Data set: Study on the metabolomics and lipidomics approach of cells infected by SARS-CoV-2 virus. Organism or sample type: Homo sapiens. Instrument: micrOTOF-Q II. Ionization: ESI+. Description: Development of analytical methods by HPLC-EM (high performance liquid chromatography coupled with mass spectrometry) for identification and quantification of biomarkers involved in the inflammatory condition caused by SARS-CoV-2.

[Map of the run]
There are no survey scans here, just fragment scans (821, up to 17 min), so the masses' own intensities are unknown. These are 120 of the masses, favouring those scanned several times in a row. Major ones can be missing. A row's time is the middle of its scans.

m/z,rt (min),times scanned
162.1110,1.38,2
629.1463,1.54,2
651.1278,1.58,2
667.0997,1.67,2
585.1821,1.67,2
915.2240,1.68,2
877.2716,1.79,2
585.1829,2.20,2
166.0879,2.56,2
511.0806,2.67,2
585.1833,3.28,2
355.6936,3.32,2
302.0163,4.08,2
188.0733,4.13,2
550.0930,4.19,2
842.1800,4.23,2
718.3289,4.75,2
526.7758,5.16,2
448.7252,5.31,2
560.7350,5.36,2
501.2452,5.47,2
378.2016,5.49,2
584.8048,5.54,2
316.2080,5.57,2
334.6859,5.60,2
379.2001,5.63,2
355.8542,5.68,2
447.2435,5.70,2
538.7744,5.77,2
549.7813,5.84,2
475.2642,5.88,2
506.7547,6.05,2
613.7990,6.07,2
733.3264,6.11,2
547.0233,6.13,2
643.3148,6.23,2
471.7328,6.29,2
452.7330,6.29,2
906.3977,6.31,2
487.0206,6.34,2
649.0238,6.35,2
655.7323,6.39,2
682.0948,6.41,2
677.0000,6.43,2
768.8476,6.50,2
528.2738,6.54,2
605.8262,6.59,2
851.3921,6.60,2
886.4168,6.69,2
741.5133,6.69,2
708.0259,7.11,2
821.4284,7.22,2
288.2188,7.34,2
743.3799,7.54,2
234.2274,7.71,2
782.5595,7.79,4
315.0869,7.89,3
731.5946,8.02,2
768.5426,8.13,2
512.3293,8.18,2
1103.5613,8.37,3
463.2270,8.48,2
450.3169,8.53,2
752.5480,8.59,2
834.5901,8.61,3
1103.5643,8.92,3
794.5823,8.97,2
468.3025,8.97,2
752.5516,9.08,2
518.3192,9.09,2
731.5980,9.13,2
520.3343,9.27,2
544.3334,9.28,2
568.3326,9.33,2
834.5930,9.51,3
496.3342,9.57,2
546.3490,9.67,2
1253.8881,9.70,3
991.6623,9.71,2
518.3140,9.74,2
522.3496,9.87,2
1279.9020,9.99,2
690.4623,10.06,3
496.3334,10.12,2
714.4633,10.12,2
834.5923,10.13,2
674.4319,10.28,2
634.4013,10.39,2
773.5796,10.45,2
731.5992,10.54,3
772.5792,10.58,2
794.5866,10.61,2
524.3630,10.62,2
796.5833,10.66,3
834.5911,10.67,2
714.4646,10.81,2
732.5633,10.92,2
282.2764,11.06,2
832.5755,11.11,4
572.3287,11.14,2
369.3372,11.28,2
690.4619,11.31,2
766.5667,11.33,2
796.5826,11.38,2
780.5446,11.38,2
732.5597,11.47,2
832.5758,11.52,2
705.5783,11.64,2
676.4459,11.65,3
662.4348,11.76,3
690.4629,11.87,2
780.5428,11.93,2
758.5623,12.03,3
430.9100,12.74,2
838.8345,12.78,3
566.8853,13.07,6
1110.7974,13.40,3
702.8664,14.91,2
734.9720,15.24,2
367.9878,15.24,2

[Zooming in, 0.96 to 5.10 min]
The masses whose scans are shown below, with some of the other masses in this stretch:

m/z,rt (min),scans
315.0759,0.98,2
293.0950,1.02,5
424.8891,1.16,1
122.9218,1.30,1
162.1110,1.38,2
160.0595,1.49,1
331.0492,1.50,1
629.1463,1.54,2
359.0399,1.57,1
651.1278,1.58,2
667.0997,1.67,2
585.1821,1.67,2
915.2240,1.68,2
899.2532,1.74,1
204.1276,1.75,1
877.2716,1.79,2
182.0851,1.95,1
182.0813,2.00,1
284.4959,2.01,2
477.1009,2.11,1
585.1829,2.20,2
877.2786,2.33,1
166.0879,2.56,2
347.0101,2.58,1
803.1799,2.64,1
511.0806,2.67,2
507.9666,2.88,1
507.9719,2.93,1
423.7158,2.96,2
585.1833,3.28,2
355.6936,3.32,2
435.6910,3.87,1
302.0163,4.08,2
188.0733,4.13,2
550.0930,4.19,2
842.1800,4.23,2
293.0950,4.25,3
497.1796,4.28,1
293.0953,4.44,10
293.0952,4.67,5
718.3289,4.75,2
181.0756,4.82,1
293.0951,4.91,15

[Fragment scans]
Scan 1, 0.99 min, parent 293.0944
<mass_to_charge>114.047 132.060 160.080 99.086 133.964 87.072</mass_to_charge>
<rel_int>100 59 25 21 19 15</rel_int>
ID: [M+H]+ of C10H16N2O8, probably EDTA, O=C(O)CN(CCN(CC(=O)O)CC(=O)O)CC(=O)O. Some main peaks are unassigned, so the spectrum may be mixed.

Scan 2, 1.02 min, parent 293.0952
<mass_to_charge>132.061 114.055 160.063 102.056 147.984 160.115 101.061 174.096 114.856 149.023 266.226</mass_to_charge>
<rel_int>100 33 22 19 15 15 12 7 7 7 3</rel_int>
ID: Tentative composition C10H17N2O8+. This scan alone may not settle the call. Some main peaks are unassigned, so the spectrum may be mixed.

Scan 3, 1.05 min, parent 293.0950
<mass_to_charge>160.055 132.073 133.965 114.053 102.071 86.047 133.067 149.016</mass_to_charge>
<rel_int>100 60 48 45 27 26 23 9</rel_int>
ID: Composition C10H17N2O8+; not identified further. This scan alone may not settle the call. Some main peaks are unassigned, so the spectrum may be mixed.

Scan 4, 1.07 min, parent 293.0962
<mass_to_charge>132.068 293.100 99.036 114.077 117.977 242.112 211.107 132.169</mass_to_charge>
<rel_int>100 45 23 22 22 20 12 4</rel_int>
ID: Tentatively EDTA, O=C(O)CN(CCN(CC(=O)O)CC(=O)O)CC(=O)O (C10H16N2O8, [M+H]+).
Candidates for C10H16N2O8 [M+H]+, with the chance of each:
- EDTA, O=C(O)CN(CCN(CC(=O)O)CC(=O)O)CC(=O)O, p=66%
- other, p=34%
Annotated peaks:
- m/z 132.068 C8H8N2+•
- m/z 117.977 C2NO5+

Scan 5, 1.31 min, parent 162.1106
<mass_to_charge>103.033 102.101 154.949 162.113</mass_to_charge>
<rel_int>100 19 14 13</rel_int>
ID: Tentative composition C7H16NO3+. This scan alone may not settle the call. Some main peaks are unassigned, so the spectrum may be mixed.

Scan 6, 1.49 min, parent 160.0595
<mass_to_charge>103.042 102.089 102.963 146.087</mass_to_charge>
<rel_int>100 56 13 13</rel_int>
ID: Tentative composition C6H10NO4+. This scan alone may not settle the call. Some main peaks are unassigned, so the spectrum may be mixed.

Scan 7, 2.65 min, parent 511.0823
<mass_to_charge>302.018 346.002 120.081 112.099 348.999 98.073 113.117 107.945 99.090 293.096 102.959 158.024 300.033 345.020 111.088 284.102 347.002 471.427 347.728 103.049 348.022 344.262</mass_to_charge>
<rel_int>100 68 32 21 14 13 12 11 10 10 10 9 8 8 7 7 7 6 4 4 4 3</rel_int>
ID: Fragments with one fitting formula: 120.081 C8H10N+, 99.090 C5H11N2+.

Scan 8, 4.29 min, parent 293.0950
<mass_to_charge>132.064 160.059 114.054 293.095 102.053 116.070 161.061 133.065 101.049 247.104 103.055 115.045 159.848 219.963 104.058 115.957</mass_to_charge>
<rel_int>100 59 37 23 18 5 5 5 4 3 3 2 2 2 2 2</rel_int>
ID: C10H16N2O8, seen as [M+H]+; assigned to EDTA, O=C(O)CN(CCN(CC(=O)O)CC(=O)O)CC(=O)O. Likely class: Carboxylic acids and derivatives.
Candidates for C10H16N2O8 [M+H]+, with the chance of each:
- EDTA, O=C(O)CN(CCN(CC(=O)O)CC(=O)O)CC(=O)O, p=94%
- other, p=6%
Annotated peaks:
- m/z 293.095 C10H17N2O8+ (precursor)
- m/z 160.059 C6H10NO4+
- m/z 132.064 C5H10NO3+
- m/z 116.070 C5H10NO2+
- m/z 114.054 C5H8NO2+

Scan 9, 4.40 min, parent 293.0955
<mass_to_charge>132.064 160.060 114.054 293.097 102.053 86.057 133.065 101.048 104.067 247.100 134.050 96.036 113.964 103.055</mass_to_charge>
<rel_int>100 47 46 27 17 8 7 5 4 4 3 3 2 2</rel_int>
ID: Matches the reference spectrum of EDTA. Formula C10H16N2O8, ion [M+H]+, structure O=C(O)CN(CCN(CC(=O)O)CC(=O)O)CC(=O)O.
Annotated peaks:
- m/z 293.097 C10H17N2O8+ (precursor)
- m/z 160.060 C6H10NO4+
- m/z 132.064 C5H10NO3+
- m/z 114.054 C5H8NO2+

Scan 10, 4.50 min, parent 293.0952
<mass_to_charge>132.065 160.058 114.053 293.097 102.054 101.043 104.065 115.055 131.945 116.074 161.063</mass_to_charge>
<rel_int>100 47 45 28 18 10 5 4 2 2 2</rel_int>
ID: C10H16N2O8, seen as [M+H]+; assigned to EDTA, O=C(O)CN(CCN(CC(=O)O)CC(=O)O)CC(=O)O.
Candidates for C10H16N2O8 [M+H]+, with the chance of each:
- EDTA, O=C(O)CN(CCN(CC(=O)O)CC(=O)O)CC(=O)O, p=95%
- other, p=5%
Annotated peaks:
- m/z 293.097 C10H17N2O8+ (precursor)
- m/z 132.065 C5H10NO3+
- m/z 114.053 C5H8NO2+
- m/z 102.054 C4H8NO2+

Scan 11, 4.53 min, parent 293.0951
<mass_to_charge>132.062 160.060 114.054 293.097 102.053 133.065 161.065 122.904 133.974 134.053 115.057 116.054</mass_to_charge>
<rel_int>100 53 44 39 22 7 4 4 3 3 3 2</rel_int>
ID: C10H16N2O8, seen as [M+H]+. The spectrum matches EDTA, O=C(O)CN(CCN(CC(=O)O)CC(=O)O)CC(=O)O (MSI level 2). Compound class: Carboxylic acids and derivatives.
Annotated peaks:
- m/z 293.097 C10H17N2O8+ (precursor)
- m/z 160.060 C6H10NO4+
- m/z 114.054 C5H8NO2+

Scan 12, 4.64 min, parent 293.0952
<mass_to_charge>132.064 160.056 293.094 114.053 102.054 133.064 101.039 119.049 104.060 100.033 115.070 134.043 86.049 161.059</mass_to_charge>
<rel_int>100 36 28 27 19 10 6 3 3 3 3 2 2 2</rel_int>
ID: C10H16N2O8, seen as [M+H]+; assigned to EDTA, O=C(O)CN(CCN(CC(=O)O)CC(=O)O)CC(=O)O. Likely class: Carboxylic acids and derivatives.
Candidates for C10H16N2O8 [M+H]+, with the chance of each:
- EDTA, O=C(O)CN(CCN(CC(=O)O)CC(=O)O)CC(=O)O, p=94%
- other, p=6%
Annotated peaks:
- m/z 293.094 C10H17N2O8+ (precursor)
- m/z 133.064 C9H9O+
- m/z 132.064 C5H10NO3+
- m/z 102.054 C4H8NO2+

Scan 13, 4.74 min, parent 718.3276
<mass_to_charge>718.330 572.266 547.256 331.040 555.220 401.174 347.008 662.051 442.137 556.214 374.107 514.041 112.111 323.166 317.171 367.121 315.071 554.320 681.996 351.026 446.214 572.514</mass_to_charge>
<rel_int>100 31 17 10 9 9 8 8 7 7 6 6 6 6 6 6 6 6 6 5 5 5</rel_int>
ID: Fragments with one fitting formula: 112.111 C7H14N+. Formula candidates: C40H52N3O5S2+ 0.15.

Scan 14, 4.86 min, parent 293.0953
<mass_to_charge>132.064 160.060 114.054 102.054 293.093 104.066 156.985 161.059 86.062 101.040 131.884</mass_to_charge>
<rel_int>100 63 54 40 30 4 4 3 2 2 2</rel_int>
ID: [M+H]+, C10H16N2O8, O=C(O)CN(CCN(CC(=O)O)CC(=O)O)CC(=O)O, EDTA [level 2]. Belongs to Organic acids and derivatives > Carboxylic acids and derivatives.
Annotated peaks:
- m/z 293.093 C10H17N2O8+ (precursor)
- m/z 160.060 C6H10NO4+
- m/z 132.064 C5H10NO3+
- m/z 114.054 C5H8NO2+
- m/z 102.054 C4H8NO2+

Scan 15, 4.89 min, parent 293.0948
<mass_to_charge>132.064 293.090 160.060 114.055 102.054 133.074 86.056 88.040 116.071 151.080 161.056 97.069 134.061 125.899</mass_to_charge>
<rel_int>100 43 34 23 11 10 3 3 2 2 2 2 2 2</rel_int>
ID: Composition C10H17N2O8+; not identified further. This scan alone may not settle the call.

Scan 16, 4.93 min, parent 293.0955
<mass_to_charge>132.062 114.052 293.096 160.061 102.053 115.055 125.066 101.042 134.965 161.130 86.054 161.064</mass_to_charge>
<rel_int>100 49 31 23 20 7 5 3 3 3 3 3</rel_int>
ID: Tentative composition C10H17N2O8+. This scan alone may not settle the call.

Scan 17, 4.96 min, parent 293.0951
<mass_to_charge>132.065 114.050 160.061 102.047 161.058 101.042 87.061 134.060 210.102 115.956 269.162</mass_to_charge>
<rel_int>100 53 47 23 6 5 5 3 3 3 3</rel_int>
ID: Tentatively EDTA, O=C(O)CN(CCN(CC(=O)O)CC(=O)O)CC(=O)O (C10H16N2O8, [M+H]+). Likely class: Carboxylic acids and derivatives. This scan alone may not settle the call.
Candidates for C10H16N2O8 [M+H]+, with the chance of each:
- EDTA, O=C(O)CN(CCN(CC(=O)O)CC(=O)O)CC(=O)O, p=50%
- O=C(O)CN(C=C(O)O)CCN(CC(=O)O)CC(=O)O, p=5%
- O=COCN(CCN(CC(=O)O)CC(=O)O)CC(=O)O, p=4%
- other, p=41%
Annotated peaks:
- m/z 160.061 C9H8N2O+•
- m/z 132.065 C5H10NO3+

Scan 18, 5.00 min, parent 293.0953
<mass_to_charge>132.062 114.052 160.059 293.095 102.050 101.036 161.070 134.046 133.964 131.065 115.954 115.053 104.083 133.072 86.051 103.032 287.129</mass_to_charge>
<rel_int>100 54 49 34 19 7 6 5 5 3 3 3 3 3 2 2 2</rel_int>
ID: Composition C10H17N2O8+; not identified further. This scan alone may not settle the call.

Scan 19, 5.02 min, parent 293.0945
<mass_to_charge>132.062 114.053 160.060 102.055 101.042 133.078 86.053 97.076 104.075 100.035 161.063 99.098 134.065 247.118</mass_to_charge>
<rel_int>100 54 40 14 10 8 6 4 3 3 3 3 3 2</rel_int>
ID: Composition C10H17N2O8+; not identified further. This scan alone may not settle the call.

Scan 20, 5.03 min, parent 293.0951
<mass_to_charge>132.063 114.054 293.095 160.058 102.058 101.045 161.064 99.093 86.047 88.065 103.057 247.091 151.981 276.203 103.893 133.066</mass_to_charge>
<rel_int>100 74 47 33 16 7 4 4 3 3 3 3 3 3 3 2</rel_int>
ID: Composition C10H17N2O8+; not identified further. This scan alone may not settle the call.

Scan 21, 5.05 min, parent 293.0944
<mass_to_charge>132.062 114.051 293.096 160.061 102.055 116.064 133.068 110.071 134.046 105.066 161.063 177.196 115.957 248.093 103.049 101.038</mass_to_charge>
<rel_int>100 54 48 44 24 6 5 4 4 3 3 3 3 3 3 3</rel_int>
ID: Composition C10H17N2O8+; not identified further. This scan alone may not settle the call.

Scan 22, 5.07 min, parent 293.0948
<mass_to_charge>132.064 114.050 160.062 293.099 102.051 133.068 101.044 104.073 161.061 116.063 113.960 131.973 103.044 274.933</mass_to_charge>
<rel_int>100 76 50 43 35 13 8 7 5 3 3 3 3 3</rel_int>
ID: [M+H]+ of C10H16N2O8, probably EDTA, O=C(O)CN(CCN(CC(=O)O)CC(=O)O)CC(=O)O. This scan alone may not settle the call.
Candidates for C10H16N2O8 [M+H]+, with the chance of each:
- EDTA, O=C(O)CN(CCN(CC(=O)O)CC(=O)O)CC(=O)O, p=71%
- O=CC(O)N(CCN(CC(=O)O)CC(=O)O)CC(=O)O, p=5%
- other, p=24%
Annotated peaks:
- m/z 293.099 C10H17N2O8+ (precursor)
- m/z 160.062 C9H8N2O+•
- m/z 132.064 C5H10NO3+

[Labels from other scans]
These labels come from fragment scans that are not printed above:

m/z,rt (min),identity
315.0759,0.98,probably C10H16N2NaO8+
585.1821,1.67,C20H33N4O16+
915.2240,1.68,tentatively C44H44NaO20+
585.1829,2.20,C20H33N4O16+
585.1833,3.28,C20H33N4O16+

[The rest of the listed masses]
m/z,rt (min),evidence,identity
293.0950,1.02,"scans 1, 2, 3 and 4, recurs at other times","likely EDTA, C10H16N2O8 [M+H]+ (the spectrum may be mixed), usually a lab contaminant (perhaps background, or a peak's tail)"
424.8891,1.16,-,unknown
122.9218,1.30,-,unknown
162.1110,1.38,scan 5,tentatively C7H16NO3+ (the spectrum may be mixed)
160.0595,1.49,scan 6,tentatively C6H10NO4+ (the spectrum may be mixed)
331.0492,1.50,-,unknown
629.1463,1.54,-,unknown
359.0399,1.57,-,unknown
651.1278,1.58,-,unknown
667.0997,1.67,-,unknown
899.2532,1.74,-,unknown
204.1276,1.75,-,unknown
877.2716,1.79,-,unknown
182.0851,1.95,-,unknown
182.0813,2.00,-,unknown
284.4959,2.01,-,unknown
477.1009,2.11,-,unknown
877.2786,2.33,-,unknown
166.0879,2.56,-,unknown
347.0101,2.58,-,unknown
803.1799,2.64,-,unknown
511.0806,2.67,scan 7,unknown
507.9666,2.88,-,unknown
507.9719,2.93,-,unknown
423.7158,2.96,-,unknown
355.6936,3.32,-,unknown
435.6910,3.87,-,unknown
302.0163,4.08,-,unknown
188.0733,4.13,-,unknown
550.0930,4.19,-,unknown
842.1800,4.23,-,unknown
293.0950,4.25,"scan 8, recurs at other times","EDTA, C10H16N2O8 [M+H]+, usually a lab contaminant (perhaps background, or a peak's tail)"
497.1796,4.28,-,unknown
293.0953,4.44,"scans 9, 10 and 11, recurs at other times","putatively EDTA, C10H16N2O8 [M+H]+, usually a lab contaminant (perhaps background, or a peak's tail)"
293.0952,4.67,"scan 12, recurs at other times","EDTA, C10H16N2O8 [M+H]+, usually a lab contaminant (perhaps background, or a peak's tail)"
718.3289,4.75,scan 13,unknown
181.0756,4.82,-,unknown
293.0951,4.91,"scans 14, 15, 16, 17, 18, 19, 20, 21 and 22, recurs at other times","putatively EDTA, C10H16N2O8 [M+H]+, usually a lab contaminant (perhaps background, or a peak's tail)"